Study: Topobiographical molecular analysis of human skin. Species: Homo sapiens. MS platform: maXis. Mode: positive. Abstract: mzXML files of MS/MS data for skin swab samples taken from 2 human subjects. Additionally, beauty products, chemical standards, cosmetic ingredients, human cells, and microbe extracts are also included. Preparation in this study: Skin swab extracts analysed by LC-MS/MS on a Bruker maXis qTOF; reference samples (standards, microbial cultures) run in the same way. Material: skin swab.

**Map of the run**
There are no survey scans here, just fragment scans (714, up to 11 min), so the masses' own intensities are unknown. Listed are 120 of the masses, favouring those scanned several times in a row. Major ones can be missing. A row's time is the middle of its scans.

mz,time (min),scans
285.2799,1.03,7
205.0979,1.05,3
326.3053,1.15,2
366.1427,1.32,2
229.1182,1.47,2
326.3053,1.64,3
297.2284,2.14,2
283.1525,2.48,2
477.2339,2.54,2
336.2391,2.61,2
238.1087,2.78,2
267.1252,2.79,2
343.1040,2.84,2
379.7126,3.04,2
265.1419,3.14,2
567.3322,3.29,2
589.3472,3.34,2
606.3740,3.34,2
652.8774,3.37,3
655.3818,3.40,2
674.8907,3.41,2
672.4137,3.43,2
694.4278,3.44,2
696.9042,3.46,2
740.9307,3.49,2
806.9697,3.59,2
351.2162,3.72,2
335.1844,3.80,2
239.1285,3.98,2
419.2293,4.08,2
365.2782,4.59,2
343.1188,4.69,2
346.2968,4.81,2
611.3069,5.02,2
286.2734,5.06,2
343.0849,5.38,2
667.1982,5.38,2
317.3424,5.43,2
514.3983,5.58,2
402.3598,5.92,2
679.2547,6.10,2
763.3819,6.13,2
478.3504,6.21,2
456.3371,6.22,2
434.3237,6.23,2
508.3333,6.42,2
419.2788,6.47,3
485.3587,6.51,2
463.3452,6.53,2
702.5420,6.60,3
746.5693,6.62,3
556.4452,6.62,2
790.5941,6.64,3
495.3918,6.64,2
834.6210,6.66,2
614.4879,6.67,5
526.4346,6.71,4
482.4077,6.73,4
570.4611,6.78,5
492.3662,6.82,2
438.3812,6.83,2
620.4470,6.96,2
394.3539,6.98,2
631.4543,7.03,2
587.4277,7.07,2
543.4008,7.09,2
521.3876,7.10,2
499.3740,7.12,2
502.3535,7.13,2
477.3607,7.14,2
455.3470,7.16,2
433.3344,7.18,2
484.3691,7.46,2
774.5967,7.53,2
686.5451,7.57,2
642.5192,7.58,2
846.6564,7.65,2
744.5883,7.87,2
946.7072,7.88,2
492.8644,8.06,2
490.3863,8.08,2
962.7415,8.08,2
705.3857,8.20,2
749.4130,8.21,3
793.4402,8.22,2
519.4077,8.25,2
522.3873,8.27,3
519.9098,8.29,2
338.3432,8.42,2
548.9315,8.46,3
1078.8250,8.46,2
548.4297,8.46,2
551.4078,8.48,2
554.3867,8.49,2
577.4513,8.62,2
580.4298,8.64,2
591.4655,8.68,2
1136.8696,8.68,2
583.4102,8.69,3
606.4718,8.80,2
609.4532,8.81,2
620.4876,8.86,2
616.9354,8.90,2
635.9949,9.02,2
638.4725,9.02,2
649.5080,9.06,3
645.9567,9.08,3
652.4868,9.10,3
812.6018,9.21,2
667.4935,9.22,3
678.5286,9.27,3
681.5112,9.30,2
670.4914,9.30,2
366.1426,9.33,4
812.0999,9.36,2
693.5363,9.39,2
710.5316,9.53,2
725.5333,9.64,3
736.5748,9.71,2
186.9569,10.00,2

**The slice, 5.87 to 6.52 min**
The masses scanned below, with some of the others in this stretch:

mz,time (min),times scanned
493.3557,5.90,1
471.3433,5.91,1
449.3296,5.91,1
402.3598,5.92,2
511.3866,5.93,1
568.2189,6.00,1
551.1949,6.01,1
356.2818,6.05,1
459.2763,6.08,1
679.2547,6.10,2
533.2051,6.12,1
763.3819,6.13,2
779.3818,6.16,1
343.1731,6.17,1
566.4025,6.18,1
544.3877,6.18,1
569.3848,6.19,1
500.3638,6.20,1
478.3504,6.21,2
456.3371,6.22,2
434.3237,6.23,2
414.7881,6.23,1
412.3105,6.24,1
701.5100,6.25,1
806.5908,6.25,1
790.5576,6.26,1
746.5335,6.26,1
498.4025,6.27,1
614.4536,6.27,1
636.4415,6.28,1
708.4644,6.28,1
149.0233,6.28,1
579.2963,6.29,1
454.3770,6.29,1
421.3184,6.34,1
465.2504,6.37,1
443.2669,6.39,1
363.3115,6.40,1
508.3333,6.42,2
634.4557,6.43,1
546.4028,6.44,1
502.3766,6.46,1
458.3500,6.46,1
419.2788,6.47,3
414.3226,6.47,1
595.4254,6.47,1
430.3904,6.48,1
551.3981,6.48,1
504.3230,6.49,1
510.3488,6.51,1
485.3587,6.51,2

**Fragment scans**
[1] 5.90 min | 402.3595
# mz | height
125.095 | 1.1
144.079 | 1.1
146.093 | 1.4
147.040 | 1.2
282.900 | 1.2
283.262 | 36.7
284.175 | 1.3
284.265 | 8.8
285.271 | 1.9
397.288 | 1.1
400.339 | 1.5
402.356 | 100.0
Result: Ion formula C23H48NO4+; adduct and structure open. (p = 0.99).
Structure candidates, most likely first: 2-hexadecanoyloxyethyl-bis(2-hydroxyethyl)-methylazanium, CCCCCCCCCCCCCCCC(=O)OCC[N+](C)(CCO)CCO as [M]+ (49%); 2-[2-[2-(methylamino)ethoxy]ethoxy]ethyl hexadecanoate, CCCCCCCCCCCCCCCC(=O)OCCOCCOCCNC as [M+H]+ (5%); none of these (46%)
Peak formulas, by exact mass: 402.356 C23H48NO4+ (precursor); 283.262 C18H35O2+ (C5H13NO2 lost)

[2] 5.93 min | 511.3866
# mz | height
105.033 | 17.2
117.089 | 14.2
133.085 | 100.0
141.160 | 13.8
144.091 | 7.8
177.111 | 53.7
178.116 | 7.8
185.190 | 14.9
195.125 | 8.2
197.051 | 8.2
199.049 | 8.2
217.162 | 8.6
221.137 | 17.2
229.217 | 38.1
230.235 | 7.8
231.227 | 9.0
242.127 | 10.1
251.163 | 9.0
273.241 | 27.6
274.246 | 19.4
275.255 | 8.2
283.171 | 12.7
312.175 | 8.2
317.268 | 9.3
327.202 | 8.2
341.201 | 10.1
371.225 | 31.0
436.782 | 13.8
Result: Ion formula probably C26H55O9+. (p = 0.65).
Structure candidates for C26H54O9 [M+H]+, most likely first: CCCCCCCCCCOCCOCCOCCOCCOCCOCCOCCOCCO (38%); CCCCCCCCCCC(O)COCCOCCOCCOCCOCCOCCOCCO (7%); CC(C)CCCCCCCOCCOCCOCCOCCOCCOCCOCCOCCO (3%); none of these (52%)
Peak formulas, by exact mass: 371.225 C16H35O9+ (C10H20 lost); 327.202 C14H31O8+ (C12H24O lost); 317.268 C18H37O4+ (C8H18O5 lost); 283.171 C12H27O7+; 275.255 C16H35O3+; 273.241 C16H33O3+; 251.163 C15H23O3+; 229.217 C14H29O2+; 221.137 C10H21O5+; 185.190 C12H25O+; 177.111 C8H17O4+; 133.085 C6H13O3+; 117.089 C6H13O2+; 105.033 C7H5O+

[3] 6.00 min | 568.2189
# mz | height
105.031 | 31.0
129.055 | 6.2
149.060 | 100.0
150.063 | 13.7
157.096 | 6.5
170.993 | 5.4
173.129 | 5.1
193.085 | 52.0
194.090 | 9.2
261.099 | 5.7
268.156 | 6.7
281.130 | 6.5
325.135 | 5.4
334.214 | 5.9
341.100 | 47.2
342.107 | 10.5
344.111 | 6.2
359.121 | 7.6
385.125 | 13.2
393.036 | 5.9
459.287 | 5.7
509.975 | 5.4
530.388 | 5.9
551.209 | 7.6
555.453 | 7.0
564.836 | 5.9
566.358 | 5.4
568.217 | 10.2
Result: Ion C30H34NO10+, likely [M+NH4]+ of C30H30O10; structure open. (p = 0.93). Class: Benzene and substituted derivatives.
Structure candidates for C30H30O10 [M+NH4]+, most likely first: O=C(OCCOCCOC(=O)c1ccccc1C(=O)OCCOCCOC(=O)c1ccccc1)c1ccccc1 (in silico) (15%); O=C(OCCOCCOC(=O)c1ccc(C(=O)OCCOCCOC(=O)c2ccccc2)cc1)c1ccccc1 (in silico) (6%); none of these (79%)
Peak formulas, by exact mass: 568.217 C30H34NO10+ (precursor); 385.125 C21H21O7+ (C9H13NO3 lost); 344.111 C18H18NO6+; 341.100 C19H17O6+; 334.214 C23H28NO+; 281.130 C22H17+; 193.085 C11H13O3+; 149.060 C9H9O2+; 129.055 C6H9O3+; 105.031 C7H5O+

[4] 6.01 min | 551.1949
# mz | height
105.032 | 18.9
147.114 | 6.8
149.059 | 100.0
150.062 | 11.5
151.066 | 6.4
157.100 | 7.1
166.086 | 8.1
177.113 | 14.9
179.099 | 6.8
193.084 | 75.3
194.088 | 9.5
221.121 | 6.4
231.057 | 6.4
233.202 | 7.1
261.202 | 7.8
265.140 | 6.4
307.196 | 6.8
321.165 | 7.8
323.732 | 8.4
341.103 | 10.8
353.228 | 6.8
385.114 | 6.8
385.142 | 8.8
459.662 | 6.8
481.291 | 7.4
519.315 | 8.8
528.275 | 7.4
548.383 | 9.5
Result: Elutes with scan 3, and together they fit one molecule, C30H30O10, as [M+NH4]+ there and [M+H]+ here. So this ion is probably C30H31O10+.
Structure candidates for C30H30O10 [M+H]+, most likely first: O=C(OCCOCCOC(=O)c1ccccc1C(=O)OCCOCCOC(=O)c1ccccc1)c1ccccc1 (in silico) (18%); none of these (82%)
Peak formulas, by exact mass: 385.142 C25H21O4+ (C5H10O6 lost); 385.114 C17H21O10+ (C13H10 lost); 341.103 C19H17O6+; 265.140 C15H21O4+; 193.084 C11H13O3+; 157.100 C12H13+; 149.059 C9H9O2+; 105.032 C7H5O+

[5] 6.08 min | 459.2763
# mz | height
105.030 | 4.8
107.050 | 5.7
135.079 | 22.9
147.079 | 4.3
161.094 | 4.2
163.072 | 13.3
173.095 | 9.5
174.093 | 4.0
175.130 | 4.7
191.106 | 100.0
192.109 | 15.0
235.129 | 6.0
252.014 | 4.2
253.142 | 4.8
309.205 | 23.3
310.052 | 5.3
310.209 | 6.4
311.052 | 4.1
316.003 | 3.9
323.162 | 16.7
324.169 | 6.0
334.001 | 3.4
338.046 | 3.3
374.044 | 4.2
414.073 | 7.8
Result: Ion formula probably C27H39O6+. A better scan would help confirm this. (p = 0.66).
Structure candidates for C27H38O6 [M+H]+, most likely first: CCCCOCCOCC(O)COc1ccc(C(C)(C)c2ccc(OCC3CO3)cc2)cc1 (35%); none of these (65%)
Peak formulas, by exact mass: 309.205 C18H29O4+ (C9H10O2 lost); 253.142 C14H21O4+; 235.129 C14H19O3+; 191.106 C12H15O2+; 175.130 C9H19O3+; 173.095 C12H13O+; 163.072 C10H11O2+; 161.094 C11H13O+; 147.079 C10H11O+; 135.079 C9H11O+; 107.050 C7H7O+

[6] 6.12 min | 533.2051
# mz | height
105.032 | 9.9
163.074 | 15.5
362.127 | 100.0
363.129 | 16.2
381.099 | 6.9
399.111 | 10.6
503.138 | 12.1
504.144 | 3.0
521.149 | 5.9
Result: Tentatively C#CCN(Cc1cc2c(=O)[nH]c(C)nc2cc1C)c1ccc(C(=O)NC(CCc2nn[nH]n2)C(=O)O)c(F)c1 (C26H25FN8O4, [M+H]+). A better scan would help confirm this. (p = 0.65).
Structure candidates for C26H25FN8O4 [M+H]+, most likely first: C#CCN(Cc1cc2c(=O)[nH]c(C)nc2cc1C)c1ccc(C(=O)NC(CCc2nn[nH]n2)C(=O)O)c(F)c1 (65%); none of these (35%)

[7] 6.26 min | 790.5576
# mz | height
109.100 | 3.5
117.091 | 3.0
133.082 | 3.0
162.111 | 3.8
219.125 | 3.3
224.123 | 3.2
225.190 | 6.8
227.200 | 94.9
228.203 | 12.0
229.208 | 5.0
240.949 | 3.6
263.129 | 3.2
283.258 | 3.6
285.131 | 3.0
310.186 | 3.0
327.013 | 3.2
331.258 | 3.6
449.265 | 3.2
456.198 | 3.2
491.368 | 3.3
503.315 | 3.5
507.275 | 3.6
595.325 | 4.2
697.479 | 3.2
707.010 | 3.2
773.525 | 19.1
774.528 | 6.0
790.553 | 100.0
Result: Tentatively CCCCCCCCCCCC(=O)OCCOCCOCCOCCOCCOCCOCCOCCOCCOCCOCCOCCOCCO or a related isomer (C38H76O15, [M+NH4]+). A better scan would help confirm this. (p = 0.53).
Peak formulas, by exact mass: 790.553 C38H80NO15+ (precursor); 773.525 C38H77O15+ (NH3 lost); 227.200 C14H27O2+

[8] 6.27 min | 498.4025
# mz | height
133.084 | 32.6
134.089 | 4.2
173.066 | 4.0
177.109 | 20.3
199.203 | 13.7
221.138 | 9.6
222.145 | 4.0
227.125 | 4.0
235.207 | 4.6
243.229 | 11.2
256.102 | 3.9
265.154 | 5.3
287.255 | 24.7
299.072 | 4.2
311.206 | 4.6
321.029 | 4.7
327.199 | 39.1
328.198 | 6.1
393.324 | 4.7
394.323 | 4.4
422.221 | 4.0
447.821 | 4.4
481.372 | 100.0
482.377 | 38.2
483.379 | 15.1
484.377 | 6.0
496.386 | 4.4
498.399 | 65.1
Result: Ion C25H56NO8+, likely [M+NH4]+ of C25H52O8; structure open. (p = 0.86).
Structure candidates for C25H52O8 [M+NH4]+, most likely first: CCCCCCCCCCCOCCOCCOCCOCCOCCOCCOCCO (50%); none of these (50%)
Peak formulas, by exact mass: 498.399 C25H56NO8+ (precursor); 481.372 C25H53O8+ (NH3 lost); 328.198 C13H30NO8+ (C12H26 lost); 327.199 C14H31O8+ (C11H25N lost); 311.206 C14H31O7+ (C11H25NO lost); 243.229 C15H31O2+; 235.207 C16H27O+; 227.125 C12H19O4+; 221.138 C10H21O5+; 199.203 C13H27O+; 177.109 C8H17O4+; 133.084 C6H13O3+

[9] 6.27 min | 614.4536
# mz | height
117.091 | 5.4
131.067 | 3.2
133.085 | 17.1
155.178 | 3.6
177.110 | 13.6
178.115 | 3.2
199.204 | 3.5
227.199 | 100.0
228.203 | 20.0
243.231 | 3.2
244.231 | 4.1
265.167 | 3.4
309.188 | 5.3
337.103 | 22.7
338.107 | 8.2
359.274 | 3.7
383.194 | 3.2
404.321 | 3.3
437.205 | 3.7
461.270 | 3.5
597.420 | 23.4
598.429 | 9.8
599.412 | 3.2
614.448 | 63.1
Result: Ion formula probably C30H64NO11+. (p = 0.65).
Structure candidates for C30H60O11 [M+NH4]+, most likely first: CCCCCCCCCCCC(=O)OCCOCCOCCOCCOCCOCCOCCOCCOCCO (39%); none of these (61%)
Peak formulas, by exact mass: 614.448 C30H64NO11+ (precursor); 597.420 C30H61O11+ (NH3 lost); 309.188 C14H29O7+; 227.199 C14H27O2+; 177.110 C8H17O4+; 133.085 C6H13O3+; 117.091 C6H13O2+

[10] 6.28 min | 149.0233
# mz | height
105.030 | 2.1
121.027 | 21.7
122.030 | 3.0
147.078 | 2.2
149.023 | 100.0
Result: Ion formula C8H5O3+; adduct and structure open. (p = 0.99).
Peak formulas, by exact mass: 149.023 C8H5O3+ (precursor); 121.027 C7H5O2+ (CO lost)

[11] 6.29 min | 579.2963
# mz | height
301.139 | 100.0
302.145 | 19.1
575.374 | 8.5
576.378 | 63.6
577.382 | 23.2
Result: Ion formula probably C32H44NaO8+. A better scan would help confirm this. Much of the strong signal is not assigned to this ion.

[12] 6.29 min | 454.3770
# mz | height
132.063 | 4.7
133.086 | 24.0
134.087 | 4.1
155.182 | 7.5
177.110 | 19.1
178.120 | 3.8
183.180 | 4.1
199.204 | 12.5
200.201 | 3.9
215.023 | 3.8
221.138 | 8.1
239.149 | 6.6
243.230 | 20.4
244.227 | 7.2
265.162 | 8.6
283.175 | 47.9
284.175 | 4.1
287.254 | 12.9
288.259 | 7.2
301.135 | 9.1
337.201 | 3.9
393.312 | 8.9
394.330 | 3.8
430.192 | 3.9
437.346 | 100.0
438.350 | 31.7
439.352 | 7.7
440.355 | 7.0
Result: Ion C23H52NO7+, likely [M+NH4]+ of C23H48O7; structure open. (p = 0.95). Class: Organooxygen compounds.
Structure candidates for C23H48O7 [M+NH4]+, most likely first: CCCCCCCCCCCOCCOCCOCCOCCOCCOCCO (50%); none of these (50%)
Peak formulas, by exact mass: 437.346 C23H49O7+ (NH3 lost); 283.175 C12H27O7+ (C11H25N lost); 244.227 C14H30NO2+; 243.230 C15H31O2+; 239.149 C10H23O6+; 221.138 C10H21O5+; 199.204 C13H27O+; 177.110 C8H17O4+; 133.086 C6H13O3+

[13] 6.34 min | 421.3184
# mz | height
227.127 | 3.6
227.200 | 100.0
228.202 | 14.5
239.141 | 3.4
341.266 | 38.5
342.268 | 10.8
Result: Ion C22H45O7+, likely [M+H]+ of C22H44O7; structure open. (p = 0.97). Class: Fatty Acyls.
Structure candidates for C22H44O7 [M+H]+, most likely first: CCCCCCCCCCCC(=O)OCCOCCOCCOCCOCCO (50%); none of these (50%)
Peak formulas, by exact mass: 341.266 C20H37O4+; 227.200 C14H27O2+ (C8H18O5 lost)

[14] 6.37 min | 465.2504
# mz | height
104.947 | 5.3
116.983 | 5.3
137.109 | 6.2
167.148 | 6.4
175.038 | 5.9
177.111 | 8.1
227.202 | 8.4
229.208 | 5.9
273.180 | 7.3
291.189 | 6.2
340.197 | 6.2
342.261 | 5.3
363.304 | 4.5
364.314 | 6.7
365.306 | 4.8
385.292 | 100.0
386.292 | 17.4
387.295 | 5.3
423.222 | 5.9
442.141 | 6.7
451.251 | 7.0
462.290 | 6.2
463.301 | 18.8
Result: Tentatively CCCCCCCCCCCCOCCOCCOCCOCCOS(=O)(=O)O or a related isomer (C20H42O8S, [M+Na]+). A better scan would help confirm this. (p = 0.59).
Peak formulas, by exact mass: 385.292 C20H42NaO5+ (SO3 lost); 227.202 C14H27O2+; 177.111 C8H17O4+

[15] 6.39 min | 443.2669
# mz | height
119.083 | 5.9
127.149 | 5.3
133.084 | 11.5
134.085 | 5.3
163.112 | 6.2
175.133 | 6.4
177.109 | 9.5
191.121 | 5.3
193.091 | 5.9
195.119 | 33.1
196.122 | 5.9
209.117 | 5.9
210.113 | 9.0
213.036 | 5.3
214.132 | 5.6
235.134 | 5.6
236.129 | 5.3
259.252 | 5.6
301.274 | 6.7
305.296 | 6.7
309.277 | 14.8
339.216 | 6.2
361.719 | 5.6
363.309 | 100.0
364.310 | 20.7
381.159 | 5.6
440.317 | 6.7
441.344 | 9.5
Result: Comes out with scan 14, and together they fit one molecule, C20H42O8S, as [M+Na]+ there and [M+H]+ here. Tentatively CCCCCCCCCCCCOCCOCCOCCOCCOS(=O)(=O)O or a related isomer (C20H42O8S, [M+H]+). A better scan would help confirm this. (p = 0.51).
Peak formulas, by exact mass: 363.309 C20H43O5+ (SO3 lost); 301.274 C18H37O3+ (C2H6O5S lost); 209.117 C12H17O3+; 175.133 C9H19O3+; 163.112 C11H15O+; 133.084 C6H13O3+; 127.149 C9H19+

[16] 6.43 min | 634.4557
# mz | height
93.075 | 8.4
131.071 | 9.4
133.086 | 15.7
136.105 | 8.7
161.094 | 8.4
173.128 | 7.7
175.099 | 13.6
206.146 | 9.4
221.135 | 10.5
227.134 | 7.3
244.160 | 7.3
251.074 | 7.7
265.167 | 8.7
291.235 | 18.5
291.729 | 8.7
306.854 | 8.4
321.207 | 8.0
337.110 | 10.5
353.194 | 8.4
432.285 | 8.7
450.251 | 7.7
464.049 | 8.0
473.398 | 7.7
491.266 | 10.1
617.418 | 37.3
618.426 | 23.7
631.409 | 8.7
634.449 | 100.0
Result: Ion formula probably C33H64NO10+. A better scan would help confirm this.

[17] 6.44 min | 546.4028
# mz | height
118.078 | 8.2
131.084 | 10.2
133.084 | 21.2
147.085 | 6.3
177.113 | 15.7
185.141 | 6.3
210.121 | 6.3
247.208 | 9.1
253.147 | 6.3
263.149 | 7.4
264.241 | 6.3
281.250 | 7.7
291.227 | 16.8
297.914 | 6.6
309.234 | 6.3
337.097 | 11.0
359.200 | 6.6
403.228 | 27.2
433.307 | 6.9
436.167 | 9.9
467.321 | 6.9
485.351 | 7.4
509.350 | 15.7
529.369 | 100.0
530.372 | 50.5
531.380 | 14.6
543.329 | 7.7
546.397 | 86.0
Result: Ion C29H56NO8+, likely [M+NH4]+ of C29H52O8; structure open. A better scan would help confirm this. (p = 0.77).
Peak formulas, by exact mass: 546.397 C29H56NO8+ (precursor); 529.369 C29H53O8+ (NH3 lost); 403.228 C20H35O8+ (C9H21N lost); 263.149 C12H23O6+; 131.084 C10H11+

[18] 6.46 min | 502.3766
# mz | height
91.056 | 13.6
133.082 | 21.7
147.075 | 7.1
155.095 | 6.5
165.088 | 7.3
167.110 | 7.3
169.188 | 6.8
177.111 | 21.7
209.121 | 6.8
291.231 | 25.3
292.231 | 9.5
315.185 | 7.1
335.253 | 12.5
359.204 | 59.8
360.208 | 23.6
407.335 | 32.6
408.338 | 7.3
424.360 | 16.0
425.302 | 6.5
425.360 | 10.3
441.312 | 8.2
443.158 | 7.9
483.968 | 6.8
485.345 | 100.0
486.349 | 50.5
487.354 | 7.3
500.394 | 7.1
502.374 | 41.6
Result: Ion C27H52NO7+, likely [M+NH4]+ of C27H48O7; structure open. A better scan would help confirm this. (p = 0.84).
Structure candidates for C27H48O7 [M+NH4]+, most likely first: CCCCCCC(C)(C)c1ccc(OCCOCCOCCOCCOCCOCCO)cc1 (13%); CCCCCCCCCc1ccc(OCCOCCOCCOCCOCCOCCO)cc1 (3%); none of these (84%)
Peak formulas, by exact mass: 502.374 C27H52NO7+ (precursor); 485.345 C27H49O7+ (NH3 lost); 425.360 C26H49O4+ (CH3NO3 lost); 407.335 C22H47O6+ (C5H5NO lost); 359.204 C18H31O7+ (C9H21N lost); 91.056 C7H7+

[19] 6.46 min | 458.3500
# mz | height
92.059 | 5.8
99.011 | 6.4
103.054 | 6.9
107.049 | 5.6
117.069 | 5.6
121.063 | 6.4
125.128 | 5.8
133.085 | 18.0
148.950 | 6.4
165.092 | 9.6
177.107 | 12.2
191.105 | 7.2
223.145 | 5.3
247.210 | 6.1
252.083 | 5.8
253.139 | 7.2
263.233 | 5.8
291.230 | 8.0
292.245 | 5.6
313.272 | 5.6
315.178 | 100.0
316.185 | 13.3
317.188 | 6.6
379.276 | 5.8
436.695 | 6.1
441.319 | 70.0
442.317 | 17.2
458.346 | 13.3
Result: Tentatively CCCCCCC(C)(C)c1ccc(OCCOCCOCCOCCOCCO)cc1 or a related isomer (C25H44O6, [M+NH4]+). (p = 0.51). Class: Benzene and substituted derivatives.
Structure candidates for C25H44O6 [M+NH4]+, most likely first: CCCCCCC(C)(C)c1ccc(OCCOCCOCCOCCOCCO)cc1 (42%); CCCCCCCCCc1ccc(OCCOCCOCCOCCOCCO)cc1 (6%); CCCCCC(C)(CC)c1ccc(OCCOCCOCCOCCOCCO)cc1 (4%); none of these (48%)
Peak formulas, by exact mass: 458.346 C25H48NO6+ (precursor); 442.317 C24H44NO6+ (CH4 lost); 441.319 C25H45O6+ (NH3 lost); 315.178 C16H27O6+ (C9H21N lost); 313.272 C19H37O3+ (C6H11NO3 lost); 292.245 C15H34NO4+ (C10H14O2 lost); 263.233 C18H31O+ (C7H17NO5 lost); 223.145 C17H19+; 191.105 C12H15O2+; 165.092 C10H13O2+; 121.063 C8H9O+; 117.069 C9H9+; 107.049 C7H7O+; 103.054 C8H7+

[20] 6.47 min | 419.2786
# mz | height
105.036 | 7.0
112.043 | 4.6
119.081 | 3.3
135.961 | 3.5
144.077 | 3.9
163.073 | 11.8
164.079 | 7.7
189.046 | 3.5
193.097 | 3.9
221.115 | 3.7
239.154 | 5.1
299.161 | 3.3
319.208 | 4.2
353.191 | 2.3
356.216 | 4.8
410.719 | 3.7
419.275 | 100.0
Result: Ion formula C23H40NaO5+; adduct and structure open. Another ion of the same compound would help confirm this.

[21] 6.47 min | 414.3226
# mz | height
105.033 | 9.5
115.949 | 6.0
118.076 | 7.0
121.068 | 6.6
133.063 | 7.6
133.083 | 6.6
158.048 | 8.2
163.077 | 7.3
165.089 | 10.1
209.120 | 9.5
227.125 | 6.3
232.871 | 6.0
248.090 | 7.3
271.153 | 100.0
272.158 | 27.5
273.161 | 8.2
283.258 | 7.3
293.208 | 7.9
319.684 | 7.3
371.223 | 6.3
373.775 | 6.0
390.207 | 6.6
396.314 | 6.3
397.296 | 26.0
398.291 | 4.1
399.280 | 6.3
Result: Ion C23H44NO5+, likely [M+NH4]+ of C23H40O5; structure open. (p = 0.89).
Structure candidates for C23H40O5 [M+NH4]+, most likely first: CCCCCCC(C)(C)c1ccc(OCCOCCOCCOCCO)cc1 (49%); nonoxynol 4, CCCCCCCCCc1ccc(OCCOCCOCCOCCO)cc1 (11%); none of these (40%)
Peak formulas, by exact mass: 398.291 C22H40NO5+ (CH4 lost); 397.296 C23H41O5+ (NH3 lost); 271.153 C14H23O5+ (C9H21N lost); 227.125 C12H19O4+ (C11H25NO lost); 165.089 C10H13O2+; 133.063 C9H9O+; 105.033 C7H5O+

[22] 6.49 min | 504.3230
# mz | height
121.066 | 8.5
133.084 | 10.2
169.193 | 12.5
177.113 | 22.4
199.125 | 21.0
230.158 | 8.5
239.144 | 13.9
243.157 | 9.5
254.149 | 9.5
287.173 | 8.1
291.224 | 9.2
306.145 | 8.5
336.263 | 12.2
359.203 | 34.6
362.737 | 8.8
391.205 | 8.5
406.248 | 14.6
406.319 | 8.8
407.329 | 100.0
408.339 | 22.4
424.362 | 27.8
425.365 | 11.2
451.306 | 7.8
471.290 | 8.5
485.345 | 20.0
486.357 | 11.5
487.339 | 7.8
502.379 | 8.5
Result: Ion formula probably C22H50NO9S+. A better scan would help confirm this.

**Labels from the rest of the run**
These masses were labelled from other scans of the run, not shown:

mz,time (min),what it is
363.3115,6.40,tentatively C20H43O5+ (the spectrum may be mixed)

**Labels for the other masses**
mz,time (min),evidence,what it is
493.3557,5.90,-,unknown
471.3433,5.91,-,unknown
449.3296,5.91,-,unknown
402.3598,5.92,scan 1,C23H48NO4+
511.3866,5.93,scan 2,tentatively C26H55O9+
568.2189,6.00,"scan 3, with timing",probably [M+NH4]+ of the molecule that gives 551.1949 (C30H30O10)
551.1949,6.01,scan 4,probably C30H30O10 [M+H]+
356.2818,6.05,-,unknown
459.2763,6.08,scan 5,tentatively C27H39O6+
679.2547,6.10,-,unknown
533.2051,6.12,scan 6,"tentatively C#CCN(Cc1cc2c(=O)[nH]c(C)nc2cc1C)c1ccc(C(=O)NC(CCc2nn[nH]n2)C(=O)O)c(F)c1, C26H25FN8O4 [M+H]+"
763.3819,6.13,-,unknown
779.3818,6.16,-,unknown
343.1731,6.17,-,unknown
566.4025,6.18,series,"likely a PEG-type polymer or detergent, one of a series 44.026 Da apart in neutral mass"
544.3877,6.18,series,"likely a PEG-type polymer or detergent, one of a series 44.026 Da apart in neutral mass"
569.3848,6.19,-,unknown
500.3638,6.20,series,"likely a PEG-type polymer or detergent, one of a series 44.026 Da apart in neutral mass"
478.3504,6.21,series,"likely a PEG-type polymer or detergent, one of a series 44.026 Da apart in neutral mass"
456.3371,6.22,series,"likely a PEG-type polymer or detergent, one of a series 44.026 Da apart in neutral mass"
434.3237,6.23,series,"likely a PEG-type polymer or detergent, one of a series 44.026 Da apart in neutral mass"
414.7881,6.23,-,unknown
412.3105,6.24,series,"likely a PEG-type polymer or detergent, one of a series 44.026 Da apart in neutral mass"
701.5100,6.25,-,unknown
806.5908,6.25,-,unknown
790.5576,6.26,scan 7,"tentatively CCCCCCCCCCCC(=O)OCCOCCOCCOCCOCCOCCOCCOCCOCCOCCOCCOCCOCCO or an isomer, C38H76O15 [M+NH4]+, usually a lab contaminant"
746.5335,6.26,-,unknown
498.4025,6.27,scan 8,probably C25H52O8 [M+NH4]+
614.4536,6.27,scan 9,tentatively C30H64NO11+
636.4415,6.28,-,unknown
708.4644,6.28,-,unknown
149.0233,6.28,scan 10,C8H5O3+
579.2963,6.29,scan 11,tentatively C32H44NaO8+ (the spectrum may be mixed)
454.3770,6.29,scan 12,probably C23H48O7 [M+NH4]+
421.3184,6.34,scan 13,probably C22H44O7 [M+H]+
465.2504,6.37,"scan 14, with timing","probably [M+Na]+ of the molecule that gives 443.2669 (tentatively CCCCCCCCCCCCOCCOCCOCCOCCOS(=O)(=O)O or an isomer), usually a lab contaminant"
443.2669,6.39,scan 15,"tentatively CCCCCCCCCCCCOCCOCCOCCOCCOS(=O)(=O)O or an isomer, C20H42O8S [M+H]+, usually a lab contaminant"
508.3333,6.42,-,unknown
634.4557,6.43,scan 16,tentatively C33H64NO10+
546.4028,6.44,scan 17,probably C29H52O8 [M+NH4]+
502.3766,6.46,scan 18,probably C27H48O7 [M+NH4]+
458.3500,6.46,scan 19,"tentatively CCCCCCC(C)(C)c1ccc(OCCOCCOCCOCCOCCO)cc1 or an isomer, C25H44O6 [M+NH4]+, usually a lab contaminant"
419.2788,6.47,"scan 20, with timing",probably [M+Na]+ of the molecule that gives 414.3226 (C23H40O5)
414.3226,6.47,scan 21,probably C23H40O5 [M+NH4]+
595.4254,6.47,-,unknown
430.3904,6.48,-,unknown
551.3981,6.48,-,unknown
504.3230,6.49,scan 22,tentatively C22H50NO9S+
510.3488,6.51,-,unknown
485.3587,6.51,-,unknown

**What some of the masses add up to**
- At 6.01 min, 2 masses probably come from one molecule, C30H30O10: 551.1949 [M+H]+ and 568.2189 [M+NH4]+.
- At 6.39 min, 2 masses probably come from one molecule, tentatively CCCCCCCCCCCCOCCOCCOCCOCCOS(=O)(=O)O or an isomer (C20H42O8S), usually a lab contaminant: 443.2669 [M+H]+ and 465.2504 [M+Na]+.
- At 6.47 min, 2 masses probably come from one molecule, C23H40O5: 414.3226 [M+NH4]+ and 419.2788 [M+Na]+.